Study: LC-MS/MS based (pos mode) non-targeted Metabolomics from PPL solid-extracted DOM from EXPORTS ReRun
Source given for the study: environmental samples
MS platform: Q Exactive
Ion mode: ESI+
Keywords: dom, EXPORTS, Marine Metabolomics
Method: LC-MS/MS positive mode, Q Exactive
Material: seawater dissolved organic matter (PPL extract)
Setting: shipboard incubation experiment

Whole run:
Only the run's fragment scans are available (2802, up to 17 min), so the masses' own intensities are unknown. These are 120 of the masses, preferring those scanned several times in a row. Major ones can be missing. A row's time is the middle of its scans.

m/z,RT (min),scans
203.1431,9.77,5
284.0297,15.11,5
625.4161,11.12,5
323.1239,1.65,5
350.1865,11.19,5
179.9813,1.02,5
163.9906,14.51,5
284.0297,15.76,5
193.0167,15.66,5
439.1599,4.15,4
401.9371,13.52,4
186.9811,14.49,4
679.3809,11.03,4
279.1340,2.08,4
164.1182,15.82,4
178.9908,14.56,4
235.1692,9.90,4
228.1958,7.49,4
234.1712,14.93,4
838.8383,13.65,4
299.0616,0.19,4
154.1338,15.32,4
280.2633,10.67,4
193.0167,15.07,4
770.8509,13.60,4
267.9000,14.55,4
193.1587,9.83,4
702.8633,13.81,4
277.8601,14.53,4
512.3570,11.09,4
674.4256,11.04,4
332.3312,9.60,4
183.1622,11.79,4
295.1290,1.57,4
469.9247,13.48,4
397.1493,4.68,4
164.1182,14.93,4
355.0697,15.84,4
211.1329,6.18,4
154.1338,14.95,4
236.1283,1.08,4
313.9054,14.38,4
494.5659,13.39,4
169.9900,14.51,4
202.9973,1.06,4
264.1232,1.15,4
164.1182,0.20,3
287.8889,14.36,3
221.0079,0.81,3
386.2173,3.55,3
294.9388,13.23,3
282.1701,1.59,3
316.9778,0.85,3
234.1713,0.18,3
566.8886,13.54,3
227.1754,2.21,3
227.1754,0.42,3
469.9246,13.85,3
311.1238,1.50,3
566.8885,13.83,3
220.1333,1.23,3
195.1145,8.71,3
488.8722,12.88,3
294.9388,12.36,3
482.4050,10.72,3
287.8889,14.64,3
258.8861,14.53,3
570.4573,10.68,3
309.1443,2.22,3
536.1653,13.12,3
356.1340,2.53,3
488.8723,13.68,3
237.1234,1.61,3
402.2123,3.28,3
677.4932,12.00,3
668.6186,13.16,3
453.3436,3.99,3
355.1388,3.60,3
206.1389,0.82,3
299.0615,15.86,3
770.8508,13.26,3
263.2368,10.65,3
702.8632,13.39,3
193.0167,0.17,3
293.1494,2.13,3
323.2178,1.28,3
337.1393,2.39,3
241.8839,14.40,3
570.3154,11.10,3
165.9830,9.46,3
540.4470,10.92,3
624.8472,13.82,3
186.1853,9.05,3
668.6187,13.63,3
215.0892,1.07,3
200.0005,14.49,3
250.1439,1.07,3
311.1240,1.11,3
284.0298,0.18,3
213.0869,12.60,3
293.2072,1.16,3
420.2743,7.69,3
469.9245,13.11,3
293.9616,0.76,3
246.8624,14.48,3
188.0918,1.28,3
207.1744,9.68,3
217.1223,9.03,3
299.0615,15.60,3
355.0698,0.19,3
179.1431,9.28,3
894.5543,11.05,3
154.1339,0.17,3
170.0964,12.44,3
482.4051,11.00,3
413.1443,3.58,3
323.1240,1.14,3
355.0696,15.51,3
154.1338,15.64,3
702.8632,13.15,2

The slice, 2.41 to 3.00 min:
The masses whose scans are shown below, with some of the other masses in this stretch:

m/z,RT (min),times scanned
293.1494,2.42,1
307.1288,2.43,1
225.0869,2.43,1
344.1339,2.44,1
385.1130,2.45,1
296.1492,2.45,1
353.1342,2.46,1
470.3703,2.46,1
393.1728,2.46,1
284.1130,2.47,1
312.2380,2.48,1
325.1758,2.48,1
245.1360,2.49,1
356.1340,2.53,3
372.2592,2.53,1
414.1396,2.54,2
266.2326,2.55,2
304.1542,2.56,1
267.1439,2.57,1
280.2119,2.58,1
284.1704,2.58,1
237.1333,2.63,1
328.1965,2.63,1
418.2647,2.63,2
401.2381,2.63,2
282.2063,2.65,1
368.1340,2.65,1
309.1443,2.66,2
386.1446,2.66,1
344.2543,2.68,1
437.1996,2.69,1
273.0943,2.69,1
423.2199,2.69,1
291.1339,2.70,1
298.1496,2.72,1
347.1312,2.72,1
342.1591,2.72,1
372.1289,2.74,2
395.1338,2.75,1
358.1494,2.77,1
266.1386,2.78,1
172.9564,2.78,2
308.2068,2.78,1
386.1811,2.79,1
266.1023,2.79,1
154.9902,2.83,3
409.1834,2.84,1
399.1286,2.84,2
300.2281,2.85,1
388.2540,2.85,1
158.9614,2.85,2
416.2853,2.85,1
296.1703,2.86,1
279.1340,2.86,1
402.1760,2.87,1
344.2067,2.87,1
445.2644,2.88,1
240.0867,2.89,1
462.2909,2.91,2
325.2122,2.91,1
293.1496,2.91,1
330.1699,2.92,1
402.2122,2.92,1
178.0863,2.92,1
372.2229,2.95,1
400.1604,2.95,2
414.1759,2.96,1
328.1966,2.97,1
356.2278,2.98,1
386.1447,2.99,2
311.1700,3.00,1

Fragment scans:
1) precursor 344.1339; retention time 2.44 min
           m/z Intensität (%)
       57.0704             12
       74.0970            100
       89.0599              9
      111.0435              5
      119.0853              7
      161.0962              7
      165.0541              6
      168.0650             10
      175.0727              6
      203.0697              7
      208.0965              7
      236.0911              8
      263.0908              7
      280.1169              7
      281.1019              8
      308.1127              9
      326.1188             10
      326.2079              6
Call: Tentative composition C15H22NO8+.
Peak assignments: 308.1127 = C15H18NO6+; 281.1019 = C14H17O6+; 208.0965 = C11H14NO3+; 168.0650 = C8H10NO3+; 165.0541 = C9H9O3+; 161.0962 = C11H13O+; 119.0853 = C9H11+; 111.0435 = C6H7O2+; 89.0599 = C4H9O2+; 74.0970 = C4H12N+; 57.0704 = C4H9+

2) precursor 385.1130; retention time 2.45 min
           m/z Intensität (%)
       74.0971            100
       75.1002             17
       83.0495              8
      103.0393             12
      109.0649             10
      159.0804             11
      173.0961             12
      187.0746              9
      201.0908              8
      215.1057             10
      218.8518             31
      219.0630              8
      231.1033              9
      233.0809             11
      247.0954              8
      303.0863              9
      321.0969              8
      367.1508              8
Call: Tentative composition C17H21O10+. Some main peaks are unassigned, so the spectrum may be mixed.

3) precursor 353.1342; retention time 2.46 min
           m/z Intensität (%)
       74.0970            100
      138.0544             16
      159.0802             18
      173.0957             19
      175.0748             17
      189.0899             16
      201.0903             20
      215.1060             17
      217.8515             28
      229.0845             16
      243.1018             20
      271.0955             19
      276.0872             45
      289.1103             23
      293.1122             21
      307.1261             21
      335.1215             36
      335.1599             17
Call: Tentative composition C16H21N2O7+. Another ion of the same compound would help confirm this.
Peak assignments: 276.0872 = C14H14NO5+; 243.1018 = C15H15O3+; 175.0748 = C11H11O2+; 173.0957 = C12H13O+; 159.0802 = C11H11O+; 138.0544 = C7H8NO2+; 74.0970 = C4H12N+

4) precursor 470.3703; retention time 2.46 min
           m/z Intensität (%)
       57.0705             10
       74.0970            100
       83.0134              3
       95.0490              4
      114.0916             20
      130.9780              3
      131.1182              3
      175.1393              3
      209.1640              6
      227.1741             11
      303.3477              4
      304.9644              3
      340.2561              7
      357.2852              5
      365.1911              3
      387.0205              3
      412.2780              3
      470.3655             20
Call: Likely formula C24H47N5O4 ([M+H]+, ion C24H48N5O4+). Class: Carboxylic acids and derivatives. A better scan would help confirm this.
Peak assignments: 470.3655 = precursor; 114.0916 = C6H12NO+; 74.0970 = C4H12N+; 57.0705 = C4H9+

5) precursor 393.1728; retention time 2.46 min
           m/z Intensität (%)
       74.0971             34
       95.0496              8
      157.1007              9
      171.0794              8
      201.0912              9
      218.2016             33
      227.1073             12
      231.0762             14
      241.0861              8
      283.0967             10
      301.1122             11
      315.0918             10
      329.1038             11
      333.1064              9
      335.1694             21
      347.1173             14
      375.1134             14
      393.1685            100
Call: By mass alone: 95.0496 C6H7O+, 74.0971 C4H12N+.

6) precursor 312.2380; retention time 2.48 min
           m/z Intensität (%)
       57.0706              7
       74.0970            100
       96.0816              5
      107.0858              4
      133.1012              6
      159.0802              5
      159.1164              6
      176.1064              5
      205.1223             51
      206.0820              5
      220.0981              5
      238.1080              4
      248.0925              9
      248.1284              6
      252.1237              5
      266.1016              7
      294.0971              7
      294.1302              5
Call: By mass alone: 74.0970 C4H12N+.

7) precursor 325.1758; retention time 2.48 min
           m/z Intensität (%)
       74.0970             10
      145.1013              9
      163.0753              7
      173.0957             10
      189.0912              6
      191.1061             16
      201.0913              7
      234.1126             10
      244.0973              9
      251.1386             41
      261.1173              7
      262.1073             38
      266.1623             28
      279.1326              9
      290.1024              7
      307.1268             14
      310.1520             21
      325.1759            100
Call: Reads as calcium adduct ion (CaC10H29N4O5+).

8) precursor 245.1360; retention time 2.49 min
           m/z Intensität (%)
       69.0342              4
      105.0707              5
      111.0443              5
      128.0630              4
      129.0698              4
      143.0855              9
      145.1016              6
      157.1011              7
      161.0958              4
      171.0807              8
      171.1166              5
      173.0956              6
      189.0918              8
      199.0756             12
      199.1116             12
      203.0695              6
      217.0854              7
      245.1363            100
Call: Composition C10H22NaO5+; not identified further. Another ion of the same compound would help confirm this.

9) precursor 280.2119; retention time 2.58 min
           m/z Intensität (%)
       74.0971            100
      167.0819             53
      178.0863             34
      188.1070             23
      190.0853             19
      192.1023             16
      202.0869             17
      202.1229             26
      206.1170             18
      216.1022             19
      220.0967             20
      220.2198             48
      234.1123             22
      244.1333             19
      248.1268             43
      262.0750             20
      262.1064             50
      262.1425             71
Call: Tentative composition C13H30NO5+. A better scan would help confirm this.

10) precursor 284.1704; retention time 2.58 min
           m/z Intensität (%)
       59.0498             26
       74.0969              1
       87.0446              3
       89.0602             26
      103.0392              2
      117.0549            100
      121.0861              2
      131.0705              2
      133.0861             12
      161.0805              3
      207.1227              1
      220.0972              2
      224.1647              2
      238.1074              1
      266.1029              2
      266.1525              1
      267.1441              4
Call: Tentatively COC(=O)COCCOCCOCCOCCO (C11H22O7, [M+NH4]+).
Candidates for C11H22O7 [M+NH4]+, with the chance of each: COC(=O)COCCOCCOCCOCCO: 0.68; something else: 0.32
Peak assignments: 133.0861 = C6H13O3+; 117.0549 = C5H9O3+; 89.0602 = C4H9O2+; 59.0498 = C3H7O+

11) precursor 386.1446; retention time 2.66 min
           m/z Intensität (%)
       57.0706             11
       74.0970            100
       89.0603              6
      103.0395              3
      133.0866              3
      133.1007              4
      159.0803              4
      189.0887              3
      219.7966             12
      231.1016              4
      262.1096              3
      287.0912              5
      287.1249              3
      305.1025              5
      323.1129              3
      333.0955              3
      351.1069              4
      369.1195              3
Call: Tentative composition C17H24NO9+. A better scan would help confirm this.
Peak assignments: 305.1025 = C16H17O6+; 287.0912 = C16H15O5+; 231.1016 = C14H15O3+; 133.1007 = C10H13+; 89.0603 = C4H9O2+; 57.0706 = C4H9+

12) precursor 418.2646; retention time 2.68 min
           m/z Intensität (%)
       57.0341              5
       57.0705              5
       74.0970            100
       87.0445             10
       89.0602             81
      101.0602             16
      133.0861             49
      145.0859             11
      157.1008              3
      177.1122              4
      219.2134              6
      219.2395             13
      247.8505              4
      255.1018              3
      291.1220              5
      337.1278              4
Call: Composition C17H40NO10+; not identified further. A better scan would help confirm this.
Peak assignments: 177.1122 = C8H17O4+; 145.0859 = C7H13O3+; 133.0861 = C6H13O3+; 101.0602 = C5H9O2+; 89.0602 = C4H9O2+; 87.0445 = C4H7O2+; 57.0705 = C4H9+; 57.0341 = C3H5O+

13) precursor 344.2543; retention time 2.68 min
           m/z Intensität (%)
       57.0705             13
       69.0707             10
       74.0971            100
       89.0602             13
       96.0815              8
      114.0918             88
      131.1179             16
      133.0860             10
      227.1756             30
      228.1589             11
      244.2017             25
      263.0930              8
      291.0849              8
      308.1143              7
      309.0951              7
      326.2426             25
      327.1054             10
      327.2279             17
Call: Likely formula C17H33N3O4 ([M+H]+, ion C17H34N3O4+).
Peak assignments: 327.2279 = C17H31N2O4+; 244.2017 = C12H26N3O2+; 228.1589 = C12H22NO3+; 227.1756 = C12H23N2O2+; 131.1179 = C6H15N2O+; 114.0918 = C6H12NO+; 96.0815 = C6H10N+; 74.0971 = C4H12N+; 69.0707 = C5H9+; 57.0705 = C4H9+

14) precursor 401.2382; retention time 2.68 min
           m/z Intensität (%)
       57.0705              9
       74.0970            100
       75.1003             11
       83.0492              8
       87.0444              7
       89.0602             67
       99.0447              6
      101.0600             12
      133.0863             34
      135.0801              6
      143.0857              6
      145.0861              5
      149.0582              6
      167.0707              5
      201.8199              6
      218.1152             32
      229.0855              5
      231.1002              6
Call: Likely formula C17H36O10 ([M+H]+, ion C17H37O10+). A better scan would help confirm this.
Candidates for C17H36O10 [M+H]+, with the chance of each: OCCOCCOCCOCCOCC(O)COCCOCCOCCO (in silico): 0.07; OCCOCCOCCOCCOCC(CO)OCCOCCOCCO (in silico): 0.03; something else: 0.90
Peak assignments: 167.0707 = C9H11O3+; 145.0861 = C7H13O3+; 143.0857 = C11H11+; 135.0801 = C9H11O+; 133.0863 = C6H13O3+; 101.0600 = C5H9O2+; 99.0447 = C5H7O2+; 89.0602 = C4H9O2+; 87.0444 = C4H7O2+; 83.0492 = C5H7O+; 57.0705 = C4H9+

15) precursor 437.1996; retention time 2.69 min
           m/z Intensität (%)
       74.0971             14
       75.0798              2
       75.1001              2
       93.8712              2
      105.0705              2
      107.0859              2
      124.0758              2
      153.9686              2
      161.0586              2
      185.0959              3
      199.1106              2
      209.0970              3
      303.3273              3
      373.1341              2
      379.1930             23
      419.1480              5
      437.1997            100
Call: By mass alone: 124.0758 C7H10NO+, 107.0859 C8H11+, 105.0705 C8H9+.

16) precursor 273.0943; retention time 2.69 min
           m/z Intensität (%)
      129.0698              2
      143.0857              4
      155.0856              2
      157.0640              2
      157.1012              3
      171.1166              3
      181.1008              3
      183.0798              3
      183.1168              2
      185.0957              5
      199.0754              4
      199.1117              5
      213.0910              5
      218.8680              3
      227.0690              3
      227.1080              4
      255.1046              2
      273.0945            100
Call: Tentative composition C16H17O2S+.
Peak assignments: 273.0945 = precursor; 227.1080 = C15H15O2+; 213.0910 = C14H13O2+; 199.1117 = C14H15O+; 199.0754 = C13H11O2+; 185.0957 = C13H13O+; 183.1168 = C14H15+; 181.1008 = C14H13+; 171.1166 = C13H15+; 157.1012 = C12H13+; 155.0856 = C12H11+; 143.0857 = C11H11+; 129.0698 = C10H9+

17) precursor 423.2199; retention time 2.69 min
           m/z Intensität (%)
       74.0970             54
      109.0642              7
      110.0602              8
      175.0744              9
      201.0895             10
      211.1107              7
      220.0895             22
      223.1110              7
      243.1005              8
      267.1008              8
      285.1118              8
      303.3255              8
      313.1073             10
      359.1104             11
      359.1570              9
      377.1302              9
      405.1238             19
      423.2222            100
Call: Elutes with scan 14, and together they fit one molecule, C17H36O10, as [M+H]+ there and [M+Na]+ here. So this ion is probably C17H36NaO10+.

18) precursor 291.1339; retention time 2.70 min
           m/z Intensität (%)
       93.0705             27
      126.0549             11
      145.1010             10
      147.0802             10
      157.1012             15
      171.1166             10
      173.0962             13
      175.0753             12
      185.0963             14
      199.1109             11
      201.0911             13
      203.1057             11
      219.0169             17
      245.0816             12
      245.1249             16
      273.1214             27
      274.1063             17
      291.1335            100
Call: Likely formula C15H18N2O4 ([M+H]+, ion C15H19N2O4+).
Peak assignments: 291.1335 = precursor; 245.0816 = C14H13O4+; 201.0911 = C13H13O2+; 185.0963 = C13H13O+; 175.0753 = C11H11O2+; 173.0962 = C12H13O+; 171.1166 = C13H15+; 157.1012 = C12H13+; 147.0802 = C10H11O+; 145.1010 = C11H13+; 126.0549 = C6H8NO2+; 93.0705 = C7H9+

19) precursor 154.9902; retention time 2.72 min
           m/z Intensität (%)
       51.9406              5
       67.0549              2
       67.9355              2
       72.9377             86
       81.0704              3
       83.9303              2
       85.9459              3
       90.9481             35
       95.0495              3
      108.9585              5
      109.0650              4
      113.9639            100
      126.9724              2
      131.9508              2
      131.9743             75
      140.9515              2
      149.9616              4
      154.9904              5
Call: Likely inorganic or metal-containing ion.

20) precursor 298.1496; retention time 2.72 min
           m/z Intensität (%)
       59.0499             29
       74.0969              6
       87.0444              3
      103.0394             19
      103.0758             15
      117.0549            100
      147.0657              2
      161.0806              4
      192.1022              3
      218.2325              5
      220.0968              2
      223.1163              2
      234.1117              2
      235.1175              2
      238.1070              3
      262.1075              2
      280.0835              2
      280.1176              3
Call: Tentatively COC(=O)COCCOCCOCCOCC(=O)O (C11H20O8, [M+NH4]+).
Candidates for C11H20O8 [M+NH4]+, with the chance of each: COC(=O)COCCOCCOCCOCC(=O)O: 0.54; something else: 0.46
Peak assignments: 117.0549 = C5H9O3+; 103.0758 = C5H11O2+; 103.0394 = C4H7O3+; 59.0499 = C3H7O+

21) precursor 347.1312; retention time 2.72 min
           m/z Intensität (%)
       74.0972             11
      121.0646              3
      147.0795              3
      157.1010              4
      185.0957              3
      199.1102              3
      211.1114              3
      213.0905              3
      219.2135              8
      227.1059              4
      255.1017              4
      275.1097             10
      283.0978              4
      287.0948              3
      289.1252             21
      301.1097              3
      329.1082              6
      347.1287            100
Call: By mass alone: 121.0646 C8H9O+.

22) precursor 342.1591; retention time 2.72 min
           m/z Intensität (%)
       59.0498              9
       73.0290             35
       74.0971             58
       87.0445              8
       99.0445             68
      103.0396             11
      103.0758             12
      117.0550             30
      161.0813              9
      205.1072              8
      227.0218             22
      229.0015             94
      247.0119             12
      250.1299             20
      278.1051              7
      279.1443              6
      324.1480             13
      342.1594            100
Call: By mass alone: 161.0813 C7H13O4+, 117.0550 C5H9O3+, 103.0758 C5H11O2+, 103.0396 C4H7O3+, 99.0445 C5H7O2+, 87.0445 C4H7O2+, 74.0971 C4H12N+, 73.0290 C3H5O2+.

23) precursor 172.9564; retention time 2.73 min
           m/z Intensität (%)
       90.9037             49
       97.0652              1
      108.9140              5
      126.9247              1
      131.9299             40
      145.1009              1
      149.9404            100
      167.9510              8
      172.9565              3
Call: Likely inorganic or metal-containing ion.

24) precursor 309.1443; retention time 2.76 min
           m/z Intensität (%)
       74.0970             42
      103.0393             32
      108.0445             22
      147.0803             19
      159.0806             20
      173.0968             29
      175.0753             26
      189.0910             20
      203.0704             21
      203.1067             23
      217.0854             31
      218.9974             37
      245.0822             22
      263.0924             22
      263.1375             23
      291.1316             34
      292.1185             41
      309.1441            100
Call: Tentative composition C15H21N2O5+.
Peak assignments: 309.1441 = precursor; 292.1185 = C15H18NO5+; 263.0924 = C14H15O5+; 245.0822 = C14H13O4+; 217.0854 = C13H13O3+; 203.1067 = C13H15O2+; 203.0704 = C12H11O3+; 189.0910 = C12H13O2+; 175.0753 = C11H11O2+; 173.0968 = C12H13O+; 159.0806 = C11H11O+; 147.0803 = C10H11O+; 108.0445 = C6H6NO+; 103.0393 = C4H7O3+; 74.0970 = C4H12N+

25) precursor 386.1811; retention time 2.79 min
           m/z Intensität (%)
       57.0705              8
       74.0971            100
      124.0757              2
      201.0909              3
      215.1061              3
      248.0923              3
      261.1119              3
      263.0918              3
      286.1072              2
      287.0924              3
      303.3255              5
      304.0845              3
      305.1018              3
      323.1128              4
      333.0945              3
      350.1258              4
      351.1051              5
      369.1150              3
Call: Tentative composition C18H28NO8+.
Peak assignments: 323.1128 = C16H19O7+; 74.0971 = C4H12N+; 57.0705 = C4H9+

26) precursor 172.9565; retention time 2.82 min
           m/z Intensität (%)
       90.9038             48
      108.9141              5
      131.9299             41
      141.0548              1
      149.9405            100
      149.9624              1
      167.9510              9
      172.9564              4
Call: Likely inorganic or metal-containing ion.

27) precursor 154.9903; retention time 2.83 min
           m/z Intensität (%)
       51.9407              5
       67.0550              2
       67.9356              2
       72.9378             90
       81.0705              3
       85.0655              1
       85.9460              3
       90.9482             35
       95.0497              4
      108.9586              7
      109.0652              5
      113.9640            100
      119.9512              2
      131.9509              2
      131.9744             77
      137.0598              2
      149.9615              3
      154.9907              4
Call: Likely inorganic or metal-containing ion.

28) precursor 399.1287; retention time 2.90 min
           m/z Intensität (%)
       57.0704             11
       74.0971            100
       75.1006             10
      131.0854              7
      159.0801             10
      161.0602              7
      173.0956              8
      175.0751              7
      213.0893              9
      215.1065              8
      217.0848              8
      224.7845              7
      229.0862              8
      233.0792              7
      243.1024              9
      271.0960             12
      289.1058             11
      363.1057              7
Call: Likely formula C18H22O10 ([M+H]+, ion C18H23O10+). Some main peaks are unassigned, so the spectrum may be mixed.

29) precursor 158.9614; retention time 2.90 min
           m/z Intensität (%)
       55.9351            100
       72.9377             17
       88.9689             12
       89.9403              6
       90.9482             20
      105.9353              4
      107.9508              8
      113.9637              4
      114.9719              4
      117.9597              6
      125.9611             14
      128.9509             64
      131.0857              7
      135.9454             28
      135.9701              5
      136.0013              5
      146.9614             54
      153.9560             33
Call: Likely salt cluster ion.

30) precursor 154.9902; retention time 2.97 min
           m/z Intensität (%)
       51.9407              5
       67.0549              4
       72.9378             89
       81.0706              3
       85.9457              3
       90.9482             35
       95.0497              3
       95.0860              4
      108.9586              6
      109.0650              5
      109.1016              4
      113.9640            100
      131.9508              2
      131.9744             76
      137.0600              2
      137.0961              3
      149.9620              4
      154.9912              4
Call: Likely inorganic or metal-containing ion.

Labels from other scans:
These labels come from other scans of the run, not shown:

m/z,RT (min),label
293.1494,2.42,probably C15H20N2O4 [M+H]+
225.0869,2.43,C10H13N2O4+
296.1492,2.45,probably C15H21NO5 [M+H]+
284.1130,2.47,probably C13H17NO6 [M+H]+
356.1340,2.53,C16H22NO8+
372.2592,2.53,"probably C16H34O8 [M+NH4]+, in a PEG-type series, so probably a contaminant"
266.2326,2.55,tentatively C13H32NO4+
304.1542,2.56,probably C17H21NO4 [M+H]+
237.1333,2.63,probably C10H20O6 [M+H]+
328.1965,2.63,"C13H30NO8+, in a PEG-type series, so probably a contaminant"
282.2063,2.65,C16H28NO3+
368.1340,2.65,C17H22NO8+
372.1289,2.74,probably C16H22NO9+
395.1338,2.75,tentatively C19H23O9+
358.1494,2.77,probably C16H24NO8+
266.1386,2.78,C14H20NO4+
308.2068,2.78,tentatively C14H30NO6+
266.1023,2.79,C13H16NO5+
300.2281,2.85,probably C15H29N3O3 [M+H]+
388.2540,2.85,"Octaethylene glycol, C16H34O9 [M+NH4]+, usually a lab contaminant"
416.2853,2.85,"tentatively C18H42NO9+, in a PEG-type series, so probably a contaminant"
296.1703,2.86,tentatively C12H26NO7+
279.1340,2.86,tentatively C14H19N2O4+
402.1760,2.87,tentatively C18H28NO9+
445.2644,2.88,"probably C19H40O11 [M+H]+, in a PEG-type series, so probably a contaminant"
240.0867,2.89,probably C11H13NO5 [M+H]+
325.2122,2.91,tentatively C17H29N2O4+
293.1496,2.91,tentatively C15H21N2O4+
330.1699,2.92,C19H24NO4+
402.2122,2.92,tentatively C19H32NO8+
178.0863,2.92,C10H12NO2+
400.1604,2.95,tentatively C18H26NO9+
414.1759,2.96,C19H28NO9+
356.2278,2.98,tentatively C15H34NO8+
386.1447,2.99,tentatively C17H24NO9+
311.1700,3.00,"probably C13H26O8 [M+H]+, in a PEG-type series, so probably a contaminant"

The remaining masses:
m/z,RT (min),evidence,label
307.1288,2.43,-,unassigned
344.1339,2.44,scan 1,tentatively C15H22NO8+
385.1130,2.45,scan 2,tentatively C17H21O10+ (the spectrum may be mixed)
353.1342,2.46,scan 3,tentatively C16H21N2O7+
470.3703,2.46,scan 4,probably C24H47N5O4 [M+H]+
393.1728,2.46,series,"likely a PEG-type polymer or detergent, in a series 44.026 Da apart in neutral mass"
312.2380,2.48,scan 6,unassigned
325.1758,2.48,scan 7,probably a calcium adduct ion
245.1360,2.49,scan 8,probably C10H22NaO5+
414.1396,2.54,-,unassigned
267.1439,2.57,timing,"probably [M+H]+ of the molecule that gives 284.1704 (tentatively COC(=O)COCCOCCOCCOCCO), usually a lab contaminant"
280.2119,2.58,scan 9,tentatively C13H30NO5+
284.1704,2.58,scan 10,"tentatively COC(=O)COCCOCCOCCOCCO, C11H22O7 [M+NH4]+, usually a lab contaminant"
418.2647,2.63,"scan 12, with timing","probably [M+NH4]+ of the molecule that gives 401.2381 (C17H36O10), in a PEG-type series, so probably a contaminant"
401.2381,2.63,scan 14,"probably C17H36O10 [M+H]+, in a PEG-type series, so probably a contaminant"
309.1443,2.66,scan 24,tentatively C15H21N2O5+
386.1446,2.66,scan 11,tentatively C17H24NO9+
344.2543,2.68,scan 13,probably C17H33N3O4 [M+H]+
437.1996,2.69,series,"likely a PEG-type polymer or detergent, in a series 44.026 Da apart in neutral mass"
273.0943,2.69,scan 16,tentatively C16H17O2S+
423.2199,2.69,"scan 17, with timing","probably [M+Na]+ of the molecule that gives 401.2381 (C17H36O10), in a PEG-type series, so probably a contaminant"
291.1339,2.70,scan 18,probably C15H18N2O4 [M+H]+
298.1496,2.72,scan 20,"tentatively COC(=O)COCCOCCOCCOCC(=O)O, C11H20O8 [M+NH4]+, usually a lab contaminant"
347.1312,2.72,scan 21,unassigned
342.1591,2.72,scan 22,unassigned
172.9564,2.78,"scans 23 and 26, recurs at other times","probably an inorganic or metal-containing ion (perhaps background, or a peak's tail)"
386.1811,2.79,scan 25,tentatively C18H28NO8+
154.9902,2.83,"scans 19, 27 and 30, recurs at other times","probably an inorganic or metal-containing ion (perhaps background, or a peak's tail)"
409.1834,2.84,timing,"probably [M+K]+ of the molecule that gives 388.2540 (Octaethylene glycol), usually a lab contaminant"
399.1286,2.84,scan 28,probably C18H22O10 [M+H]+ (the spectrum may be mixed)
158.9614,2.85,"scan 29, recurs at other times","probably a salt cluster ion (perhaps background, or a peak's tail)"
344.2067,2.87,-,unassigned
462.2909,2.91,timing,"probably [M+NH4]+ of the molecule that gives 445.2644 (C19H40O11), in a PEG-type series, so probably a contaminant"
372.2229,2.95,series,"likely a PEG-type polymer or detergent, in a series 44.026 Da apart in neutral mass"
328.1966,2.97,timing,"probably [M+NH4]+ of the molecule that gives 311.1700 (C13H26O8), in a PEG-type series, so probably a contaminant"

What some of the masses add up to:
- At 2.58 min, 2 masses probably come from one molecule, tentatively COC(=O)COCCOCCOCCOCCO (C11H22O7), usually a lab contaminant: 284.1704 [M+NH4]+ and 267.1439 [M+H]+.
- At 2.63 min, 3 masses probably come from one molecule, C17H36O10, in a PEG-type series, so probably a contaminant: 401.2381 [M+H]+, 423.2199 [M+Na]+ and 418.2647 [M+NH4]+.
- At 2.85 min, 2 masses probably come from one molecule, Octaethylene glycol (C16H34O9), usually a lab contaminant: 388.2540 [M+NH4]+ and 409.1834 [M+K]+.
- At 2.88 min, 2 masses probably come from one molecule, C19H40O11, in a PEG-type series, so probably a contaminant: 445.2644 [M+H]+ and 462.2909 [M+NH4]+.
- At 3.00 min, 2 masses probably come from one molecule, C13H26O8, in a PEG-type series, so probably a contaminant: 311.1700 [M+H]+ and 328.1966 [M+NH4]+.